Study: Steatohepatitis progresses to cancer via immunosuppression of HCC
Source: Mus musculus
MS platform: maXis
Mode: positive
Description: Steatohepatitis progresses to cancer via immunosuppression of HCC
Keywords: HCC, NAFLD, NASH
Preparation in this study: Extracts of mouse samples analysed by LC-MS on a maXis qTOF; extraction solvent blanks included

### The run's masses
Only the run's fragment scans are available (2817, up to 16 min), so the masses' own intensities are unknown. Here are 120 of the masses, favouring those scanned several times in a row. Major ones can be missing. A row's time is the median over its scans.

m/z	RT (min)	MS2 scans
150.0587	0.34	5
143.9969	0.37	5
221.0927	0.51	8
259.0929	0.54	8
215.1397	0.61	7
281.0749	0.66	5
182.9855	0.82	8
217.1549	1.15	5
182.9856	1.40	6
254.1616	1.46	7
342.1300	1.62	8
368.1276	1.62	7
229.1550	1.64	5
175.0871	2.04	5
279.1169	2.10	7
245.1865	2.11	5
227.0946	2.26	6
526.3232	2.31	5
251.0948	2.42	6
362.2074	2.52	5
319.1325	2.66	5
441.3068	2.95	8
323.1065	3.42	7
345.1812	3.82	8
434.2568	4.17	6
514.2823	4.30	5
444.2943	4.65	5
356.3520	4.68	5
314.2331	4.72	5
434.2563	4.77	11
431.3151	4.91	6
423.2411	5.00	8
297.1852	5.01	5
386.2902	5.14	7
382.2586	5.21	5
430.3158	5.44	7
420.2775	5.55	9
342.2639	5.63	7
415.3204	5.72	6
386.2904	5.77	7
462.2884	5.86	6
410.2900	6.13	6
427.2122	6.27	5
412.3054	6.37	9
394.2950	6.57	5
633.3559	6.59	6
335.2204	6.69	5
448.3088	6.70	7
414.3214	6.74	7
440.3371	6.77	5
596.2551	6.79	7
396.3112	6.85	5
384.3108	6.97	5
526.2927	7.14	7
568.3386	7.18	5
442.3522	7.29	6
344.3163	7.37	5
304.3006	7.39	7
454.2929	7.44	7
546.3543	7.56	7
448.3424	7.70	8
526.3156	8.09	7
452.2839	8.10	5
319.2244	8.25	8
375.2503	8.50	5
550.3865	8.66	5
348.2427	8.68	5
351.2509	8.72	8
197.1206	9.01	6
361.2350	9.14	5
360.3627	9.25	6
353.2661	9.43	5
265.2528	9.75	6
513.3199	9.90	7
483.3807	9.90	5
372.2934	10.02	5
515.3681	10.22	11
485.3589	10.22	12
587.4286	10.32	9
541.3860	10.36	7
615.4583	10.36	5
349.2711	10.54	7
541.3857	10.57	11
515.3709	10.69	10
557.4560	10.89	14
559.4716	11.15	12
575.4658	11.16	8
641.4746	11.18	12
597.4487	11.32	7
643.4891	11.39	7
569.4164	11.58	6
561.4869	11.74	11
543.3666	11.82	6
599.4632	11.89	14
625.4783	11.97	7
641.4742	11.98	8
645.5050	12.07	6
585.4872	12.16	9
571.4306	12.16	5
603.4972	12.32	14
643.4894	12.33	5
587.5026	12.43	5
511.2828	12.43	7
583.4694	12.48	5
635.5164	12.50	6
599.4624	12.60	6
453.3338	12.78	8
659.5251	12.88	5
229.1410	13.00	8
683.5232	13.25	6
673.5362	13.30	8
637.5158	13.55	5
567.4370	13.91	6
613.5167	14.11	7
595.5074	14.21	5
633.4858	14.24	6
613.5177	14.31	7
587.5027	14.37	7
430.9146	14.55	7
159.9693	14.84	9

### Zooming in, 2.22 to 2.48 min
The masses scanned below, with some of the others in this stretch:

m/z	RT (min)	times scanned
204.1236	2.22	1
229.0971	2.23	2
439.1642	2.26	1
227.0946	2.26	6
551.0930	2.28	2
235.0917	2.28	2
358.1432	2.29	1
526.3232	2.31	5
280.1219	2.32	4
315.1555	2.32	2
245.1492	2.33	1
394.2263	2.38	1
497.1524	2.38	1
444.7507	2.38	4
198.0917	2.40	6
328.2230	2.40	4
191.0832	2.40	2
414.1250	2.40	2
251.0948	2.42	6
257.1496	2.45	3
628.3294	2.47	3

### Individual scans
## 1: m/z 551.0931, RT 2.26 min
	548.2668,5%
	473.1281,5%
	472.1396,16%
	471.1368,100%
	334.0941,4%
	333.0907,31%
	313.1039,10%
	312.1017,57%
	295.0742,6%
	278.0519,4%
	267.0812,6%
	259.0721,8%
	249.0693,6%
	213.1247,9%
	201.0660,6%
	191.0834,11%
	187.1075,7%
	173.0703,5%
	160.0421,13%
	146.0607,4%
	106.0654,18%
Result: Neutral losses: SO3 to 471.1368. By mass alone: 106.0654 C7H8N+.

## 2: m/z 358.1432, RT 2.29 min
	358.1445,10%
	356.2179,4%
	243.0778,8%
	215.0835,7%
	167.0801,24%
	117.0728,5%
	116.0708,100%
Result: C15H24N3O5S+; most likely C15H23N3O5S as [M+H]+. No structure assigned.
Peaks:
116.0708: C5H10NO2+
243.0778: C13H11N2O3+
358.1445: C15H24N3O5S+ precursor
Candidates, with the chance of each:
0.21 CSCCC(NC(=O)C1CCC(=O)N1)C(=O)N1CCCC1C(=O)O as [M+H]+ (in silico)
0.05 Glu-Met-Pro, CSCCC(NC(=O)C(N)CCC(=O)O)C(=O)N1CCCC1C(=O)O as [M+H-H2O]+
0.74 not listed

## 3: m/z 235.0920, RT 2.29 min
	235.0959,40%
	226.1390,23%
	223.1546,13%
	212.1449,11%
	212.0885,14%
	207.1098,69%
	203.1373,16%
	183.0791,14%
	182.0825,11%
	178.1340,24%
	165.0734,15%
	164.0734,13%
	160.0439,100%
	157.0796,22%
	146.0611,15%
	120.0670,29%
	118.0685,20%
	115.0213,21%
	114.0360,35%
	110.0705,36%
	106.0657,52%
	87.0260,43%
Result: By mass alone: 110.0705 C5H8N3+, 106.0657 C7H8N+.

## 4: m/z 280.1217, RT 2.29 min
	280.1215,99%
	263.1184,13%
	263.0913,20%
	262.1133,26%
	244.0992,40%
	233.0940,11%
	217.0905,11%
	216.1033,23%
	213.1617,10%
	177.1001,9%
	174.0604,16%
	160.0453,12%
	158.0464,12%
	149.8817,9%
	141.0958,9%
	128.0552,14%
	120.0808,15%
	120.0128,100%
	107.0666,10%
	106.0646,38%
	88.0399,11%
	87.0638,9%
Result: Ion formula probably C11H22NO5S+. A better scan would help confirm this.

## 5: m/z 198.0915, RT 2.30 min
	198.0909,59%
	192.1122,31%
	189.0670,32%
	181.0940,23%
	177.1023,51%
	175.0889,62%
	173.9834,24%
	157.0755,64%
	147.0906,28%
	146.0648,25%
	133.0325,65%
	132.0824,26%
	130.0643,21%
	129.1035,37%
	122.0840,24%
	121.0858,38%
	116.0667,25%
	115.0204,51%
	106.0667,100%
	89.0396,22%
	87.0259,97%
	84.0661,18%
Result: By mass alone: 157.0755 C10H9N2+, 130.0643 C9H8N+, 121.0858 C5H13O3+.

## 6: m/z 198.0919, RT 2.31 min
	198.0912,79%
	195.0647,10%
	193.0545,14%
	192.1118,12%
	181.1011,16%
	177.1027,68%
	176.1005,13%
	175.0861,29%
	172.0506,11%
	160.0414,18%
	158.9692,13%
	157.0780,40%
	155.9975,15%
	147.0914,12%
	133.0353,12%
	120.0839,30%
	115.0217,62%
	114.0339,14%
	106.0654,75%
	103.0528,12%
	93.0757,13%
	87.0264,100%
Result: By mass alone: 106.0654 C7H8N+.

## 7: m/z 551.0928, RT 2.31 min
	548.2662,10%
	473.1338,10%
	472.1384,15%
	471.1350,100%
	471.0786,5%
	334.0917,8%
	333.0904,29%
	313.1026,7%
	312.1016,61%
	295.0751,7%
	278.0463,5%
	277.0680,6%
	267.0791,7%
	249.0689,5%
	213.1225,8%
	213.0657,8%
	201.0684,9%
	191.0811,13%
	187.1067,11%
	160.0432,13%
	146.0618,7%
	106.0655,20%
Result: Neutral losses: SO3 to 471.1350. By mass alone: 106.0655 C7H8N+.

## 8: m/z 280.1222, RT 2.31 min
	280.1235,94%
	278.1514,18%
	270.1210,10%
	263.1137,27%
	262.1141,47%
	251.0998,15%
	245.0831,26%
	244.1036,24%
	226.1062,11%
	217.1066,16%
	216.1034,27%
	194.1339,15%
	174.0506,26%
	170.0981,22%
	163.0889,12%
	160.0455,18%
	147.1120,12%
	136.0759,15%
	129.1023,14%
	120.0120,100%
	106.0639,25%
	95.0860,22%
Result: By mass alone: 136.0759 C8H10NO+, 95.0860 C7H11+.

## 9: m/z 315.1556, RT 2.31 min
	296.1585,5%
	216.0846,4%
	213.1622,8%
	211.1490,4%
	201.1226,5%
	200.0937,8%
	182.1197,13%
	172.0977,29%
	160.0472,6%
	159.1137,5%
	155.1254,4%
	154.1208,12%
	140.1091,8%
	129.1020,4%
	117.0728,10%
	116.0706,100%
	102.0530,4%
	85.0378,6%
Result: Ion formula probably C14H23N2O6+. Likely class: Carboxylic acids and derivatives.
Peaks:
116.0706: C5H10NO2+
129.1020: C6H13N2O+
159.1137: C7H15N2O2+
172.0977: C8H14NO3+
201.1226: C9H17N2O3+

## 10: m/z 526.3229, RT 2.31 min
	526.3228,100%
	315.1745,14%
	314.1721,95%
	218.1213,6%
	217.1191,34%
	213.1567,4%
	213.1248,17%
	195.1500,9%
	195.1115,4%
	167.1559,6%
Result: C25H44N5O7+; most likely C25H43N5O7 as [M+H]+. No structure assigned. Likely class: Polypeptides.
Peaks:
195.1500: C11H19N2O+
213.1248: C13H15N3+•
217.1191: C9H17N2O4+
314.1721: C14H24N3O5+
526.3228: C25H44N5O7+ precursor
Candidates for C25H43N5O7 [M+H]+, with the chance of each:
0.10 CCC(C)C(NC(=O)C(N)C(C)C)C(=O)N1CCCC1C(=O)N1CCCC1C(=O)NC(C(=O)O)C(C)O (in silico)
0.07 CC(C)CC(NC(=O)C(N)C(C)C)C(=O)N1CCCC1C(=O)N1CCCC1C(=O)NC(C(=O)O)C(C)O (in silico)
0.83 not listed

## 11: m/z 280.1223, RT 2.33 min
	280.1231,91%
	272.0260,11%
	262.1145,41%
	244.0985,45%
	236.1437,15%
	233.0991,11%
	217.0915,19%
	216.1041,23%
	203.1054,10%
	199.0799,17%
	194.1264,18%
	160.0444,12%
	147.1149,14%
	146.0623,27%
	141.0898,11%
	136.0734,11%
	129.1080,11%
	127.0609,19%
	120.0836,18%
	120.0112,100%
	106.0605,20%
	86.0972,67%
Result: Ion formula probably C11H22NO5S+. A better scan would help confirm this.

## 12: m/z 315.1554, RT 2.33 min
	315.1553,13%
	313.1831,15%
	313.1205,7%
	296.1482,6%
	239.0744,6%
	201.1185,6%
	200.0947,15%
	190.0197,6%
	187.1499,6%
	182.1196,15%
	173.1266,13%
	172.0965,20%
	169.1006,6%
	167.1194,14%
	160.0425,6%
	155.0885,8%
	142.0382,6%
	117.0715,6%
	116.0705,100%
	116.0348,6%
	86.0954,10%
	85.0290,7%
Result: Ion formula probably C14H23N2O6+. Likely class: Carboxylic acids and derivatives.
Peaks:
85.0290: C4H5O2+
116.0348: C4H6NO3+
116.0705: C5H10NO2+
169.1006: C13H13+
172.0965: C8H14NO3+
200.0947: C12H12N2O+•
315.1553: C14H23N2O6+ precursor

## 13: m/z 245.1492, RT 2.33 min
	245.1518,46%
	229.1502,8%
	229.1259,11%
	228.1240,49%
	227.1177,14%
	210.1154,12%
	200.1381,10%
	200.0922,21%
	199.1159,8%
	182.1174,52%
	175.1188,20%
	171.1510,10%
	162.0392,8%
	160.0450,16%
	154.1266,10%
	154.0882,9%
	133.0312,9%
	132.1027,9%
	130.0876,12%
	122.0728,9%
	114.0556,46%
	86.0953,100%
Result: C11H21N2O4+; most likely C11H20N2O4 as [M+H]+. No structure assigned.

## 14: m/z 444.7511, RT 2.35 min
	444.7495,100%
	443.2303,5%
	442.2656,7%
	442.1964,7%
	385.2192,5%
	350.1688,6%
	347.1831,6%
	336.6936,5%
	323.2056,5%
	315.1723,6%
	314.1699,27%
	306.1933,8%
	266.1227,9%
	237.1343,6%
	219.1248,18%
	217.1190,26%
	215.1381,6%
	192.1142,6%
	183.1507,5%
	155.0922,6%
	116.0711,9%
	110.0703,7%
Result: By mass alone: 155.0922 C6H11N4O+, 116.0711 C5H10NO2+.

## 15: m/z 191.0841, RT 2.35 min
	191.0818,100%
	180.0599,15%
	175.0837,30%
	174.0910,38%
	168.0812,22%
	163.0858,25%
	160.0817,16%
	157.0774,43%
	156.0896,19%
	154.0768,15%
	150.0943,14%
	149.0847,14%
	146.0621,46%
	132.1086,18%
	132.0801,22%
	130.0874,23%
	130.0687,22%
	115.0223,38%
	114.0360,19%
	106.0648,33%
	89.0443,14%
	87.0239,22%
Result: Neutral losses: CH3NO to 146.0621.

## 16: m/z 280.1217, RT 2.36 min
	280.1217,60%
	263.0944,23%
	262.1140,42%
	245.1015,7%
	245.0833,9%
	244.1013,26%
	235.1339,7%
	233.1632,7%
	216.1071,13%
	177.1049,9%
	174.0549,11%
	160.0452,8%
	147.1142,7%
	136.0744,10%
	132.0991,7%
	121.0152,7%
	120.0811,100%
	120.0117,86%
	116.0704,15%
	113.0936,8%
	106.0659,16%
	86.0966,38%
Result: C11H22NO5S+; most likely C11H21NO5S as [M+H]+. No structure assigned. Likely class: Carboxylic acids and derivatives. A better scan would help confirm this.
Peaks:
86.0966: C5H12N+
106.0659: C7H8N+
116.0704: C5H10NO2+
120.0117: C3H6NO2S+
120.0811: C8H10N+
244.1013: C11H18NO3S+
245.0833: C11H17O4S+
263.0944: C11H19O5S+
280.1217: C11H22NO5S+ precursor
Candidates for C11H21NO5S [M+H]+, with the chance of each:
0.12 CCCCCC(O)C(SCC(N)C(=O)O)C(=O)O (in silico)
0.88 not listed

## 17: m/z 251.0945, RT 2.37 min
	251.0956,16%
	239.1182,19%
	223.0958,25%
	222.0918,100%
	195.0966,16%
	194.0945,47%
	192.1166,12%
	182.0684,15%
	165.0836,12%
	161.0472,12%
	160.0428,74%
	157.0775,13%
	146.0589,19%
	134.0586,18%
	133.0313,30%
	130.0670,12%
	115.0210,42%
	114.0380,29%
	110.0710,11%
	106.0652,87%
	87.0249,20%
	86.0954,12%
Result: By mass alone: 110.0710 C5H8N3+, 106.0652 C7H8N+. Candidate ion formulas, none certain: C12H16N2O2P+ 0.19.

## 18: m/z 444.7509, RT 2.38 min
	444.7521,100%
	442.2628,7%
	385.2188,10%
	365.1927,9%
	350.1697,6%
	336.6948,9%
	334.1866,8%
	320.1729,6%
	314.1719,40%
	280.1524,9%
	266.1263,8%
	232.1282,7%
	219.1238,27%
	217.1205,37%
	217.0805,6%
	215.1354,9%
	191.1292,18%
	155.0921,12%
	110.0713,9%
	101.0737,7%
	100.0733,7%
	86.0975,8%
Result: By mass alone: 155.0921 C6H11N4O+.

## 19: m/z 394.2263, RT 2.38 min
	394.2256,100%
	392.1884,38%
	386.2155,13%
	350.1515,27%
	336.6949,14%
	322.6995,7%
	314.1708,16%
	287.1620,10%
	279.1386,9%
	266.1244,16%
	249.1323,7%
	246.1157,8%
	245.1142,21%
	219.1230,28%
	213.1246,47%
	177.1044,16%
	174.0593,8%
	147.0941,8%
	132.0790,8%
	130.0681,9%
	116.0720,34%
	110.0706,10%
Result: By mass alone: 110.0706 C5H8N3+.

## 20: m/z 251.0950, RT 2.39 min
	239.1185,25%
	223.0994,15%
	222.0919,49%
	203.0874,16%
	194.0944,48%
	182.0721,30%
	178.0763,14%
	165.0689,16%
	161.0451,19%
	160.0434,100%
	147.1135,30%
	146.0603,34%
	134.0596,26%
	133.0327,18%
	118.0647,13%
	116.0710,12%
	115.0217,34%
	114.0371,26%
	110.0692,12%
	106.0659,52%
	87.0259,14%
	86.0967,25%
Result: Neutral losses: CO to 223.0994. By mass alone: 118.0647 C8H8N+, 106.0659 C7H8N+, 86.0967 C5H12N+. Candidate ion formulas, none certain: C12H16N2O2P+ 0.12.

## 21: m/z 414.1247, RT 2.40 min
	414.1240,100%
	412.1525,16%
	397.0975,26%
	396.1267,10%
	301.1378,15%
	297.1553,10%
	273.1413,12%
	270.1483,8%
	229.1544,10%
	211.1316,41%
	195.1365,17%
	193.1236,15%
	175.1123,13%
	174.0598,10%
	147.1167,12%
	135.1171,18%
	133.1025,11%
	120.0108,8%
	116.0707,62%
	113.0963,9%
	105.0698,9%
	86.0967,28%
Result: Neutral losses: NH3 to 397.0975. By mass alone: 147.1167 C11H15+, 135.1171 C10H15+, 116.0707 C5H10NO2+, 113.0963 C7H13O+, 105.0698 C8H9+, 86.0967 C5H12N+.

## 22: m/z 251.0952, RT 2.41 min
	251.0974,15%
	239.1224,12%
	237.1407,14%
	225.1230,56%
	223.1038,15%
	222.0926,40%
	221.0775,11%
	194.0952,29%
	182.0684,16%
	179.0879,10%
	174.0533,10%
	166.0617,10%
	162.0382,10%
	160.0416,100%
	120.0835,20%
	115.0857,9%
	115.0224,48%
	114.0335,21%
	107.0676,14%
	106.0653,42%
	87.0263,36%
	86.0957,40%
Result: By mass alone: 106.0653 C7H8N+, 86.0957 C5H12N+.

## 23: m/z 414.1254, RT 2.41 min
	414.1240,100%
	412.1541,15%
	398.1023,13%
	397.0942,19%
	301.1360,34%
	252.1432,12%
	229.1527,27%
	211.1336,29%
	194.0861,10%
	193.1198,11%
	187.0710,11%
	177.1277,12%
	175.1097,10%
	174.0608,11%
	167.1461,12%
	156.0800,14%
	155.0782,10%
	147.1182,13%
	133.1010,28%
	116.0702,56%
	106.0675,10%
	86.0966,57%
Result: By mass alone: 156.0800 C11H10N+, 133.1010 C10H13+, 116.0702 C5H10NO2+, 86.0966 C5H12N+.

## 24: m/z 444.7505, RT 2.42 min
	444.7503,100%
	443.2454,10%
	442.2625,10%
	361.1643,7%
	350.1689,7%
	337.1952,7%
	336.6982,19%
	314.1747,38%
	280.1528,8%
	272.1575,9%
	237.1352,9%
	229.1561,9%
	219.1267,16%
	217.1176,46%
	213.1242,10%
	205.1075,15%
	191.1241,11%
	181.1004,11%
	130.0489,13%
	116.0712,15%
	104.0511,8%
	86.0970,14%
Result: By mass alone: 130.0489 C5H8NO3+, 116.0712 C5H10NO2+, 86.0970 C5H12N+.

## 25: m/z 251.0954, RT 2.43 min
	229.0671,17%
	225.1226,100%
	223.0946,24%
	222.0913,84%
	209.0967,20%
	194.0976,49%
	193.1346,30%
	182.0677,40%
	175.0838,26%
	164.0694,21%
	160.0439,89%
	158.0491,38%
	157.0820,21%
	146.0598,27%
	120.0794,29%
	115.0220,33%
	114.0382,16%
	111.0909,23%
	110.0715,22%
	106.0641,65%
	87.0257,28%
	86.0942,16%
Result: By mass alone: 111.0909 C6H11N2+.

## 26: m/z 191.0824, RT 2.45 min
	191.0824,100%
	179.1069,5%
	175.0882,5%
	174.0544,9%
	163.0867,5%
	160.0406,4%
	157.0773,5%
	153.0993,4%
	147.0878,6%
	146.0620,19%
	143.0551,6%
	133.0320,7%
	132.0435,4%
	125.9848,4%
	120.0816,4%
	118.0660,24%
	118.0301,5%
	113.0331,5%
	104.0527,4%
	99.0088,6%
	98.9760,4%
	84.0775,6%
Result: Ion formula probably C10H11N2O2+. This ion alone may not settle the call.

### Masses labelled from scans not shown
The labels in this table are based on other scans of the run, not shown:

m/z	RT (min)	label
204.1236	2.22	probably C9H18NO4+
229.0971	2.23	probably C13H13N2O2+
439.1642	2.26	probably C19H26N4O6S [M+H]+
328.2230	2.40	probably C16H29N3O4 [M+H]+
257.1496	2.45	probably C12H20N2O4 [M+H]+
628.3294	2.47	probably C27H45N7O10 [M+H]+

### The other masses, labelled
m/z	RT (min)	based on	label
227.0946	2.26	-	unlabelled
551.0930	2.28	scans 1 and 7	unlabelled
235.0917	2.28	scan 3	unlabelled
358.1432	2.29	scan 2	probably C15H23N3O5S [M+H]+
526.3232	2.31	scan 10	probably C25H43N5O7 [M+H]+
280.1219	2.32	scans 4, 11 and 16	probably C11H21NO5S [M+H]+
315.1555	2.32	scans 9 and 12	tentatively C14H23N2O6+
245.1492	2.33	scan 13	probably C11H20N2O4 [M+H]+
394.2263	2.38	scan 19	unlabelled
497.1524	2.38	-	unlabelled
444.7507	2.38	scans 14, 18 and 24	unlabelled
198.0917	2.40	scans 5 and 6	unlabelled
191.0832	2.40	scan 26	tentatively C10H11N2O2+
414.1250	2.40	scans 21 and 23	unlabelled
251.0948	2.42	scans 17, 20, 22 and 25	unlabelled